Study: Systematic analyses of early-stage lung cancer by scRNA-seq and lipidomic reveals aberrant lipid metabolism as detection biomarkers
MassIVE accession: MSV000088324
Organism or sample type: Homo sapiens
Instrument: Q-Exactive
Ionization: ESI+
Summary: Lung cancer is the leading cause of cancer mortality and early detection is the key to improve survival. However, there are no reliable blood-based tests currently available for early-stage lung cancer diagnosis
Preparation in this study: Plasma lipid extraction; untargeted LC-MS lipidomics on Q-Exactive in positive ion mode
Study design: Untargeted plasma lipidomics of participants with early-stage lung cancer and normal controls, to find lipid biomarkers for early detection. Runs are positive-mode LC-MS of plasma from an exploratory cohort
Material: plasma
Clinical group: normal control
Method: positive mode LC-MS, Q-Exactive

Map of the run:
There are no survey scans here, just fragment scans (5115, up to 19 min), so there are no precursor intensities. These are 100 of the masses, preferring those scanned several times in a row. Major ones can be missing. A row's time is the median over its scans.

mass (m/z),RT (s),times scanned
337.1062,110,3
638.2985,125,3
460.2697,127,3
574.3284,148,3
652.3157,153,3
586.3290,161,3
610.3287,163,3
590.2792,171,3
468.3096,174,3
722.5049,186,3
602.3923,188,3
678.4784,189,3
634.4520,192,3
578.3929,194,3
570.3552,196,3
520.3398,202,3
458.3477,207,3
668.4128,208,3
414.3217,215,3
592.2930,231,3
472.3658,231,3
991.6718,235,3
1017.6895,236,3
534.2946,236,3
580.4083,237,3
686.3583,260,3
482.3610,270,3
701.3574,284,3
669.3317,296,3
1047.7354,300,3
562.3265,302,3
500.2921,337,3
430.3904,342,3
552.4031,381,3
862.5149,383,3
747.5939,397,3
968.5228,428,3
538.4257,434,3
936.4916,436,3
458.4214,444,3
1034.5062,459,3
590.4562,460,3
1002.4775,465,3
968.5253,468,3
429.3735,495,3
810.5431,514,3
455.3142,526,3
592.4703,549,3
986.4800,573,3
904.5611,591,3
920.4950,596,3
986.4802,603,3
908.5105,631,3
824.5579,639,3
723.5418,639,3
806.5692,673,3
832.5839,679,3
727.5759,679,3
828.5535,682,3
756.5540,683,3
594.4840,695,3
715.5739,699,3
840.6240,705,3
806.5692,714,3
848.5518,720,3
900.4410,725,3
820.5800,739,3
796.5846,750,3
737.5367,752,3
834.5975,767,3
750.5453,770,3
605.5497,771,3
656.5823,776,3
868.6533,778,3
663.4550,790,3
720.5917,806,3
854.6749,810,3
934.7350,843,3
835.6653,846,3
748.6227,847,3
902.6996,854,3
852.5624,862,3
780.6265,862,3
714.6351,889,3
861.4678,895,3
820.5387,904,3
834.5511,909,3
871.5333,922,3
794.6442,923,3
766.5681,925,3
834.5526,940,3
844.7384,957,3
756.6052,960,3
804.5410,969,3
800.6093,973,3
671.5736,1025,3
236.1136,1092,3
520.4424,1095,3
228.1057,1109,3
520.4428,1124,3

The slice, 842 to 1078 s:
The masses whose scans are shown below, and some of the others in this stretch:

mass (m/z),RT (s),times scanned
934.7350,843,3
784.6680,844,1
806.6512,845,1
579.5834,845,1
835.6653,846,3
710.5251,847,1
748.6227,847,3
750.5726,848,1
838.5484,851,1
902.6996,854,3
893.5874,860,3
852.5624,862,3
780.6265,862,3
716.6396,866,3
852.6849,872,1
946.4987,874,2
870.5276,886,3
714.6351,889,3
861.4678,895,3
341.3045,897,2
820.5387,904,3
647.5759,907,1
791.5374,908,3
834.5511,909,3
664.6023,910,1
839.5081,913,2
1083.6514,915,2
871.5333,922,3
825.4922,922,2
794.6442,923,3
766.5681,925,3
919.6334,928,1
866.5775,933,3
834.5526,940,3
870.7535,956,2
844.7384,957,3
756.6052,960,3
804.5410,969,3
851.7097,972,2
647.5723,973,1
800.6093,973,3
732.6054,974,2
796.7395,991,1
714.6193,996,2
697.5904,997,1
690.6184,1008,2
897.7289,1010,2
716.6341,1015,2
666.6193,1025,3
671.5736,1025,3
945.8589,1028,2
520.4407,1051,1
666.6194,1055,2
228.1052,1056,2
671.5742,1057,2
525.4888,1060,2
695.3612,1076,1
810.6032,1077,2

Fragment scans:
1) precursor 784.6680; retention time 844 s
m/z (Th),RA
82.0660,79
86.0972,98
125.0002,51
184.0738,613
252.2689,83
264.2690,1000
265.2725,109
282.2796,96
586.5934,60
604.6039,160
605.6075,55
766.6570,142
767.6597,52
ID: HexCer 18:1;O2/22:0, C46H89NO8, [M+H]+; hexosylceramide by its class-specific fragments.
Assigned peaks: 82.0660 = C5H8N+; 252.2689 = C17H34N+; 264.2690 = C18H34N+; 282.2796 = C18H36NO+; 586.5934 = C40H76NO+; 604.6039 = C40H78NO2+; 766.6570 = C46H88NO7+

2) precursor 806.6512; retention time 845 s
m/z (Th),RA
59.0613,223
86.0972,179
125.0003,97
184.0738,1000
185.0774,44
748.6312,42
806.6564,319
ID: Elutes with scan 1, and together they fit one molecule, C46H89NO8, as [M+H]+ there and [M+Na]+ here. From this scan alone: Fragments with one fitting formula: 86.0972 C5H12N+, 59.0613 C2H7N2+.

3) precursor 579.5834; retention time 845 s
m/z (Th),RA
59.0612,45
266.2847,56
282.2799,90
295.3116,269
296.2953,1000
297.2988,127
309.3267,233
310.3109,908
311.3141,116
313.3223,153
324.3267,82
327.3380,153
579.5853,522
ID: [M+H]+ of C37H74N2O2; probably N-[2-(heptadecanoylamino)ethyl]octadecanamide, CCCCCCCCCCCCCCCCCC(=O)NCCNC(=O)CCCCCCCCCCCCCCCC or a near isomer. Class: Fatty Acyls.
Assigned peaks: 59.0612 = C2H7N2+; 266.2847 = C18H36N+; 282.2799 = C18H36NO+; 295.3116 = C19H39N2+; 296.2953 = C19H38NO+; 309.3267 = C20H41N2+; 310.3109 = C20H40NO+; 313.3223 = C19H41N2O+; 324.3267 = C21H42NO+; 327.3380 = C20H43N2O+; 579.5853 = C37H75N2O2+ precursor

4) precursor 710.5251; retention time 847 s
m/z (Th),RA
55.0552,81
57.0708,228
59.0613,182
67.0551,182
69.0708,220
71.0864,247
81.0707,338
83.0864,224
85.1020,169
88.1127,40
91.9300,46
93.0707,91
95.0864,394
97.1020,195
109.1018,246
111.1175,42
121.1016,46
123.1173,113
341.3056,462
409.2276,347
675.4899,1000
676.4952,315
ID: Precursor loses H2O + NH3 to 675.4899. Fragments with one fitting formula: 123.1173 C9H15+, 109.1018 C8H13+, 97.1020 C7H13+, 95.0864 C7H11+, 93.0707 C7H9+, 85.1020 C6H13+, 83.0864 C6H11+, 81.0707 C6H9+, 71.0864 C5H11+, 69.0708 C5H9+, 67.0551 C5H7+, 59.0613 C2H7N2+, 57.0708 C4H9+, 55.0552 C4H7+. Candidate ion formulas, none certain: C40H72NO9+, score 0.19.

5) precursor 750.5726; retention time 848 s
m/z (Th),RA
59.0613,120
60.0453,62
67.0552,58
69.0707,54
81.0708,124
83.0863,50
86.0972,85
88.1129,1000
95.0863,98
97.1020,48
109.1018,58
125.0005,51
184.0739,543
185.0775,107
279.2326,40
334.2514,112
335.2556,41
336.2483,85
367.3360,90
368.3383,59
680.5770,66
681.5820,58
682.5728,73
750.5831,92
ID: Ion formula probably C42H82NNaO6P+. Another ion of the same compound would help confirm this.
Assigned peaks: 60.0453 = C2H6NO+; 67.0552 = C5H7+; 69.0707 = C5H9+; 81.0708 = C6H9+; 83.0863 = C6H11+; 86.0972 = C5H12N+; 88.1129 = C5H14N+; 95.0863 = C7H11+; 97.1020 = C7H13+; 109.1018 = C8H13+; 750.5831 = C42H82NNaO6P+ precursor

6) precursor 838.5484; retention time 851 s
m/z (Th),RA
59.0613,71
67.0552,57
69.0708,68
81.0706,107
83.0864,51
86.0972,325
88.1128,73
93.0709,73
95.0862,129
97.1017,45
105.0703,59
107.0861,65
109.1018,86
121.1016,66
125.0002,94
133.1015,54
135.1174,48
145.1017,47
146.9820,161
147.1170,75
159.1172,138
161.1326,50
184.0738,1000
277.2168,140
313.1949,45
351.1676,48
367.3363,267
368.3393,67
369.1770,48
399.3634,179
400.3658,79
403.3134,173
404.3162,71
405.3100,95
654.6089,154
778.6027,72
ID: Fragments with one fitting formula: 159.1172 C12H15+, 133.1015 C10H13+, 121.1016 C9H13+, 109.1018 C8H13+, 107.0861 C8H11+, 105.0703 C8H9+, 95.0862 C7H11+, 93.0709 C7H9+, 88.1128 C5H14N+, 86.0972 C5H12N+, 83.0864 C6H11+, 81.0706 C6H9+, 69.0708 C5H9+, 67.0552 C5H7+, 59.0613 C2H7N2+.

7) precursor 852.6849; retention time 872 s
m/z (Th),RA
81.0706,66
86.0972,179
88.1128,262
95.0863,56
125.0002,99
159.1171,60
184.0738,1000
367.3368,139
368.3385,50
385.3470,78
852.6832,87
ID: Lipid: PC O-42:4 (C50H94NO7P, [M+H]+).
Assigned peaks: 81.0706 = C6H9+; 86.0972 = C5H12N+; 88.1128 = C5H14N+; 95.0863 = C7H11+; 125.0002 = C2H6O4P+; 159.1171 = C12H15+; 367.3368 = C27H43+; 385.3470 = C27H45O+; 852.6832 = C50H95NO7P+ precursor

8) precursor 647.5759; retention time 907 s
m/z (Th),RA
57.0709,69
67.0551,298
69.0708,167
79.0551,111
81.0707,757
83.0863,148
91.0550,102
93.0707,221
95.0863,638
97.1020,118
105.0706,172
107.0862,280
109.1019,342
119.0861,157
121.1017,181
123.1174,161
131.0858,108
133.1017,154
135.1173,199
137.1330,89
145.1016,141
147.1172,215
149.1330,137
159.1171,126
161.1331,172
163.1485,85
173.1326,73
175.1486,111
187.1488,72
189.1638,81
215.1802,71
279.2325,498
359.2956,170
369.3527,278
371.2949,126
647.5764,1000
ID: Tentatively the lipid CE 18:3 (C45H74O2, [M+H]+).
Assigned peaks: 57.0709 = C4H9+; 67.0551 = C5H7+; 69.0708 = C5H9+; 79.0551 = C6H7+; 81.0707 = C6H9+; 83.0863 = C6H11+; 91.0550 = C7H7+; 93.0707 = C7H9+; 95.0863 = C7H11+; 97.1020 = C7H13+; 105.0706 = C8H9+; 107.0862 = C8H11+; 109.1019 = C8H13+; 119.0861 = C9H11+; 121.1017 = C9H13+; 123.1174 = C9H15+; 131.0858 = C10H11+; 133.1017 = C10H13+; 135.1173 = C10H15+; 137.1330 = C10H17+; 145.1016 = C11H13+; 147.1172 = C11H15+; 149.1330 = C11H17+; 159.1171 = C12H15+; 161.1331 = C12H17+; 163.1485 = C12H19+; 173.1326 = C13H17+; 175.1486 = C13H19+; 187.1488 = C14H19+; 189.1638 = C14H21+; 215.1802 = C16H23+; 279.2325 = C18H31O2+; 359.2956 = C24H39O2+; 369.3527 = C27H45+; 371.2949 = C25H39O2+; 647.5764 = C45H75O2+ precursor

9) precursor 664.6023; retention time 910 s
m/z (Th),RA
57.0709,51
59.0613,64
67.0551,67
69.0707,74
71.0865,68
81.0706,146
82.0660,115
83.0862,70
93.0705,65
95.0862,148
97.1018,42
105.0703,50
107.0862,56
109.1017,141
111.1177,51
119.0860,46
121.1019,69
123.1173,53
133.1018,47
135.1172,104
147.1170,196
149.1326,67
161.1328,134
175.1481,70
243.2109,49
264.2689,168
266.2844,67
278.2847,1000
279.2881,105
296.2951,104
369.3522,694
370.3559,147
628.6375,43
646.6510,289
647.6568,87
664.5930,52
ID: Elutes with scan 8, and together they fit one molecule, C45H74O2, as [M+H]+ there and [M+NH4]+ here. The ion is then C45H78NO2+.
Assigned peaks: 57.0709 = C4H9+; 67.0551 = C5H7+; 69.0707 = C5H9+; 71.0865 = C5H11+; 81.0706 = C6H9+; 83.0862 = C6H11+; 93.0705 = C7H9+; 95.0862 = C7H11+; 97.1018 = C7H13+; 105.0703 = C8H9+; 107.0862 = C8H11+; 109.1017 = C8H13+; 111.1177 = C8H15+; 119.0860 = C9H11+; 121.1019 = C9H13+; 123.1173 = C9H15+; 133.1018 = C10H13+; 135.1172 = C10H15+; 147.1170 = C11H15+; 149.1326 = C11H17+; 161.1328 = C12H17+; 175.1481 = C13H19+; 243.2109 = C18H27+; 264.2689 = C18H34N+; 266.2844 = C18H36N+; 278.2847 = C19H36N+; 296.2951 = C19H38NO+; 369.3522 = C27H45+

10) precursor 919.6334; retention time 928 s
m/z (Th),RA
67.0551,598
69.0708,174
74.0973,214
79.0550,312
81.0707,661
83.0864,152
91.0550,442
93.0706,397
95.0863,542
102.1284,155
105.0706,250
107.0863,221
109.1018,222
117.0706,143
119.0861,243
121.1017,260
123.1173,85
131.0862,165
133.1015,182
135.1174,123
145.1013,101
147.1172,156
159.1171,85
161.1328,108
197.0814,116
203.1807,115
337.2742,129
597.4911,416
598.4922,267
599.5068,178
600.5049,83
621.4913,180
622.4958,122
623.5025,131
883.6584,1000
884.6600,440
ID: Precursor loses HCl to 883.6584. Fragments with one fitting formula: 147.1172 C11H15+, 135.1174 C10H15+, 133.1015 C10H13+, 131.0862 C10H11+, 123.1173 C9H15+, 121.1017 C9H13+, 119.0861 C9H11+, 117.0706 C9H9+, 109.1018 C8H13+, 107.0863 C8H11+, 105.0706 C8H9+, 102.1284 C6H16N+, 95.0863 C7H11+, 93.0706 C7H9+, 91.0550 C7H7+, 83.0864 C6H11+, 81.0707 C6H9+, 79.0550 C6H7+, 74.0973 C4H12N+, 69.0708 C5H9+, 67.0551 C5H7+.

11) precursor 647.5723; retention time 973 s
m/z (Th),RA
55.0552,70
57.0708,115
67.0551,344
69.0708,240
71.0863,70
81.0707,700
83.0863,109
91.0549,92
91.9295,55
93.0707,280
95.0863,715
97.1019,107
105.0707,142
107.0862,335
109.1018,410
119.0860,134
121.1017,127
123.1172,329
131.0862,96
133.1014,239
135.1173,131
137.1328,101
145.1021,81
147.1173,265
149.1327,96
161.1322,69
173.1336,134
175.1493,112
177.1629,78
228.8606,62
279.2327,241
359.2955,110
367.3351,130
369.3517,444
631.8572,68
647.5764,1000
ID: Tentatively the lipid CE 18:3 (C45H74O2, [M+H]+).
Assigned peaks: 55.0552 = C4H7+; 57.0708 = C4H9+; 67.0551 = C5H7+; 69.0708 = C5H9+; 71.0863 = C5H11+; 81.0707 = C6H9+; 83.0863 = C6H11+; 91.0549 = C7H7+; 93.0707 = C7H9+; 95.0863 = C7H11+; 97.1019 = C7H13+; 105.0707 = C8H9+; 107.0862 = C8H11+; 109.1018 = C8H13+; 119.0860 = C9H11+; 121.1017 = C9H13+; 123.1172 = C9H15+; 131.0862 = C10H11+; 133.1014 = C10H13+; 135.1173 = C10H15+; 137.1328 = C10H17+; 145.1021 = C11H13+; 147.1173 = C11H15+; 149.1327 = C11H17+; 173.1336 = C13H17+; 175.1493 = C13H19+; 279.2327 = C18H31O2+; 359.2955 = C24H39O2+; 369.3517 = C27H45+; 647.5764 = C45H75O2+ precursor

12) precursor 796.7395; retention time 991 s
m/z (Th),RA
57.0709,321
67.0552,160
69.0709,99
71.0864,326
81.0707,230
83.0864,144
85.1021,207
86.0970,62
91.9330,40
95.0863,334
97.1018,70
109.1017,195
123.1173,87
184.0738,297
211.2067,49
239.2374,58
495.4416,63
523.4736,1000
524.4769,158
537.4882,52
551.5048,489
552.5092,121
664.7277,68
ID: triacylglycerol; TG 46:0; C49H94O6; [M+NH4]+. Sum composition; the individual chains are not resolved.
Assigned peaks: 57.0709 = C4H9+; 67.0552 = C5H7+; 69.0709 = C5H9+; 71.0864 = C5H11+; 81.0707 = C6H9+; 83.0864 = C6H11+; 85.1021 = C6H13+; 95.0863 = C7H11+; 97.1018 = C7H13+; 109.1017 = C8H13+; 123.1173 = C9H15+; 211.2067 = C14H27O+; 239.2374 = C16H31O+; 495.4416 = C31H59O4+; 523.4736 = C33H63O4+; 537.4882 = C34H65O4+; 551.5048 = C35H67O4+

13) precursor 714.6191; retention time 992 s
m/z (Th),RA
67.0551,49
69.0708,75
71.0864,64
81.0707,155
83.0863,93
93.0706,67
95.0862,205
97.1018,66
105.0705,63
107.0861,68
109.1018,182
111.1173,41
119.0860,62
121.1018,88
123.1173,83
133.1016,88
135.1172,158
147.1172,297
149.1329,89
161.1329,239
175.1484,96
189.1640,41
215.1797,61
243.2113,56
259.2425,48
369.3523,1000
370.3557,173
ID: [M+NH4]+ of CE 22:6, C49H76O2 (rule-based lipid annotation).
Assigned peaks: 67.0551 = C5H7+; 69.0708 = C5H9+; 71.0864 = C5H11+; 81.0707 = C6H9+; 83.0863 = C6H11+; 93.0706 = C7H9+; 95.0862 = C7H11+; 97.1018 = C7H13+; 105.0705 = C8H9+; 107.0861 = C8H11+; 109.1018 = C8H13+; 111.1173 = C8H15+; 119.0860 = C9H11+; 121.1018 = C9H13+; 123.1173 = C9H15+; 133.1016 = C10H13+; 135.1172 = C10H15+; 147.1172 = C11H15+; 149.1329 = C11H17+; 161.1329 = C12H17+; 175.1484 = C13H19+; 189.1640 = C14H21+; 215.1797 = C16H23+; 243.2113 = C18H27+; 259.2425 = C19H31+; 369.3523 = C27H45+

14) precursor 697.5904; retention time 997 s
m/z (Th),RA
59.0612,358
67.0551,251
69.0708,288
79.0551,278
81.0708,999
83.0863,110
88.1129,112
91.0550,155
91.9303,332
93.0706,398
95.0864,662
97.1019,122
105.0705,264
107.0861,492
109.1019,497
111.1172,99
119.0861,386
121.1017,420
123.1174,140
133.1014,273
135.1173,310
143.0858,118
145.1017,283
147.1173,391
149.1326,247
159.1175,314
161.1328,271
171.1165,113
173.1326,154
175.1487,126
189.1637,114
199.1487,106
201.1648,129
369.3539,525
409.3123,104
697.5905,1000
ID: Comes out with scan 13, and together they fit one molecule, C49H76O2, as [M+NH4]+ there and [M+H]+ here. The ion is then C49H77O2+.
Assigned peaks: 67.0551 = C5H7+; 69.0708 = C5H9+; 79.0551 = C6H7+; 81.0708 = C6H9+; 83.0863 = C6H11+; 91.0550 = C7H7+; 93.0706 = C7H9+; 95.0864 = C7H11+; 97.1019 = C7H13+; 105.0705 = C8H9+; 107.0861 = C8H11+; 109.1019 = C8H13+; 111.1172 = C8H15+; 119.0861 = C9H11+; 121.1017 = C9H13+; 123.1174 = C9H15+; 133.1014 = C10H13+; 135.1173 = C10H15+; 143.0858 = C11H11+; 145.1017 = C11H13+; 147.1173 = C11H15+; 149.1326 = C11H17+; 159.1175 = C12H15+; 161.1328 = C12H17+; 173.1326 = C13H17+; 175.1487 = C13H19+; 189.1637 = C14H21+; 199.1487 = C15H19+; 201.1648 = C15H21+; 369.3539 = C27H45+; 409.3123 = C28H41O2+; 697.5905 = C49H77O2+ precursor

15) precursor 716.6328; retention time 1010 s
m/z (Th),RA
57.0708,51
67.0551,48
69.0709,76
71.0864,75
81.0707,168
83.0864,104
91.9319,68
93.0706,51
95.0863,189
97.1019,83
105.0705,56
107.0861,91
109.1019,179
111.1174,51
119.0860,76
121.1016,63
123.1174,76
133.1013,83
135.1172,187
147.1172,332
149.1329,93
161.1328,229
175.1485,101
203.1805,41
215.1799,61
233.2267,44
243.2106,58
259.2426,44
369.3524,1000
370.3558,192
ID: Level 3: CE 22:5 | C49H78O2 | [M+NH4]+.
Assigned peaks: 57.0708 = C4H9+; 67.0551 = C5H7+; 69.0709 = C5H9+; 71.0864 = C5H11+; 81.0707 = C6H9+; 83.0864 = C6H11+; 93.0706 = C7H9+; 95.0863 = C7H11+; 97.1019 = C7H13+; 105.0705 = C8H9+; 107.0861 = C8H11+; 109.1019 = C8H13+; 111.1174 = C8H15+; 119.0860 = C9H11+; 121.1016 = C9H13+; 123.1174 = C9H15+; 133.1013 = C10H13+; 135.1172 = C10H15+; 147.1172 = C11H15+; 149.1329 = C11H17+; 161.1328 = C12H17+; 175.1485 = C13H19+; 203.1805 = C15H23+; 215.1799 = C16H23+; 233.2267 = C17H29+; 243.2106 = C18H27+; 259.2426 = C19H31+; 369.3524 = C27H45+

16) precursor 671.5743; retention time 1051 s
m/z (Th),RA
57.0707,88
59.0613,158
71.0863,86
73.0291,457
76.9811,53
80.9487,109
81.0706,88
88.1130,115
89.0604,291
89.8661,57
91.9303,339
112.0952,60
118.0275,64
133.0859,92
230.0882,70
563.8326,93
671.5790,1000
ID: Tentatively the lipid CE 18:2 (C45H76O2, [M+Na]+).

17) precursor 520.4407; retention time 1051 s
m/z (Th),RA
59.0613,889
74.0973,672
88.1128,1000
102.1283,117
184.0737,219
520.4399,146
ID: Fragments with one fitting formula: 102.1283 C6H16N+, 88.1128 C5H14N+, 74.0973 C4H12N+, 59.0613 C2H7N2+.

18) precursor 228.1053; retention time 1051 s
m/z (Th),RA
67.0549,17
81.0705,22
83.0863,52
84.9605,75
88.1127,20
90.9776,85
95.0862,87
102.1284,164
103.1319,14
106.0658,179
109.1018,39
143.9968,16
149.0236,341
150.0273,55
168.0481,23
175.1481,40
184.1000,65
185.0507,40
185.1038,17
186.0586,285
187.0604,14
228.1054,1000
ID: Ion formula probably C11H18NO2S+. This spectrum alone may not be enough to confirm it.

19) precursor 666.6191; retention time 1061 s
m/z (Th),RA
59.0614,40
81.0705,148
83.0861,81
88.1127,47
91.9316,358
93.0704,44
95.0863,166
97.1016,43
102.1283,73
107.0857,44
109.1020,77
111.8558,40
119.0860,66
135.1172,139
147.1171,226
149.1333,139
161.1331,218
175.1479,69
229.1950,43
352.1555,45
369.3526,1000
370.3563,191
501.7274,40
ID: Elutes with scan 16, and the two masses fit one molecule, C45H76O2, as [M+Na]+ there and [M+NH4]+ here. cholesteryl ester; CE 18:2; C45H76O2; [M+NH4]+.
Assigned peaks: 81.0705 = C6H9+; 83.0861 = C6H11+; 88.1127 = C5H14N+; 93.0704 = C7H9+; 95.0863 = C7H11+; 97.1016 = C7H13+; 102.1283 = C6H16N+; 107.0857 = C8H11+; 109.1020 = C8H13+; 119.0860 = C9H11+; 135.1172 = C10H15+; 147.1171 = C11H15+; 149.1333 = C11H17+; 161.1331 = C12H17+; 175.1479 = C13H19+; 229.1950 = C17H25+; 369.3526 = C27H45+

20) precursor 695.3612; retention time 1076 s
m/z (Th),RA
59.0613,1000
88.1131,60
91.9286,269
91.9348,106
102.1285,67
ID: Fragments with one fitting formula: 102.1285 C6H16N+, 88.1131 C5H14N+, 59.0613 C2H7N2+.

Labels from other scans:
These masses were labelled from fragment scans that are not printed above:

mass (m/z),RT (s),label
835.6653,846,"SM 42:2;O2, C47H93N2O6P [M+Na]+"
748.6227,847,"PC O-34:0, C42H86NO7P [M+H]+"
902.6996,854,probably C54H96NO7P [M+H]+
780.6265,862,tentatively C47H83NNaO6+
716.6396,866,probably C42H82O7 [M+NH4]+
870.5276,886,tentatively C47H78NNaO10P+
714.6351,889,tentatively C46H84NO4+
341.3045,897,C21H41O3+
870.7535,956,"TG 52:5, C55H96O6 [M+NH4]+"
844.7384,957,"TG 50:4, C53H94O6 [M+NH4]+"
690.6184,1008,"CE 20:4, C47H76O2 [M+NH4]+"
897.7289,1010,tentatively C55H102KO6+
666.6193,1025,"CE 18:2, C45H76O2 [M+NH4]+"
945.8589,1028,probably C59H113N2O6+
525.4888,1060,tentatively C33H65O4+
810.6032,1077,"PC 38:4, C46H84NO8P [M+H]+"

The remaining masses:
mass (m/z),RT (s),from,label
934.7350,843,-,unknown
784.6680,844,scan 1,"HexCer 18:1;O2/22:0, C46H89NO8 [M+H]+"
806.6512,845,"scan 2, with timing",probably [M+Na]+ of the molecule that gives 784.6680 (HexCer 18:1;O2/22:0)
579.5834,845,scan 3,"likely N-[2-(heptadecanoylamino)ethyl]octadecanamide or an isomer, C37H74N2O2 [M+H]+, usually a lab contaminant"
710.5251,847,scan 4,unknown
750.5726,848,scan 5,tentatively C42H82NNaO6P+
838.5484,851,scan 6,unknown
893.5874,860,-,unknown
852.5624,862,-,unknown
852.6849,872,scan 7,"PC O-42:4, C50H94NO7P [M+H]+"
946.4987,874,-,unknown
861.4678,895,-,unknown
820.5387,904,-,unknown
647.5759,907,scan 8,"tentatively CE 18:3, C45H74O2 [M+H]+"
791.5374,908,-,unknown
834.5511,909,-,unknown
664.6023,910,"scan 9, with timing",probably [M+NH4]+ of the molecule that gives 647.5759 (tentatively CE 18:3)
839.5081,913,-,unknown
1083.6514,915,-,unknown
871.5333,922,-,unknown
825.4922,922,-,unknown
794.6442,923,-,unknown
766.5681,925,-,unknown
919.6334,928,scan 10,unknown
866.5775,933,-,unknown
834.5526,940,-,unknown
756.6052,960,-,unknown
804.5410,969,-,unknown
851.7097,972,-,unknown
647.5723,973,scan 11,"tentatively CE 18:3, C45H74O2 [M+H]+"
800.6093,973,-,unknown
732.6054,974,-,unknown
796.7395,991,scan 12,"TG 46:0, C49H94O6 [M+NH4]+"
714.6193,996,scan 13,"CE 22:6, C49H76O2 [M+NH4]+"
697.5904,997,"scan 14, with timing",probably [M+H]+ of the molecule that gives 714.6193 (CE 22:6)
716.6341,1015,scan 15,"CE 22:5, C49H78O2 [M+NH4]+"
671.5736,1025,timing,probably [M+Na]+ of the molecule that gives 666.6193 (CE 18:2)
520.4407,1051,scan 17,unknown
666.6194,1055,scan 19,"CE 18:2, C45H76O2 [M+NH4]+"
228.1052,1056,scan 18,tentatively C11H18NO2S+
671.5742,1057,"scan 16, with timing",probably [M+Na]+ of the molecule that gives 666.6194 (CE 18:2)
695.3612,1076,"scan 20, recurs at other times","unknown (perhaps background, or a peak's tail)"

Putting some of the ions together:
- At 844 s, 2 masses probably come from one molecule, HexCer 18:1;O2/22:0 (C46H89NO8): 784.6680 [M+H]+ and 806.6512 [M+Na]+.
- At 907 s, 2 masses probably come from one molecule, tentatively CE 18:3 (C45H74O2): 647.5759 [M+H]+ and 664.6023 [M+NH4]+.
- At 996 s, 2 masses probably come from one molecule, CE 22:6 (C49H76O2): 714.6193 [M+NH4]+ and 697.5904 [M+H]+.
- At 1025 s, 2 masses probably come from one molecule, CE 18:2 (C45H76O2): 666.6193 [M+NH4]+ and 671.5736 [M+Na]+.
- At 1055 s, 2 masses probably come from one molecule, CE 18:2 (C45H76O2): 666.6194 [M+NH4]+ and 671.5742 [M+Na]+.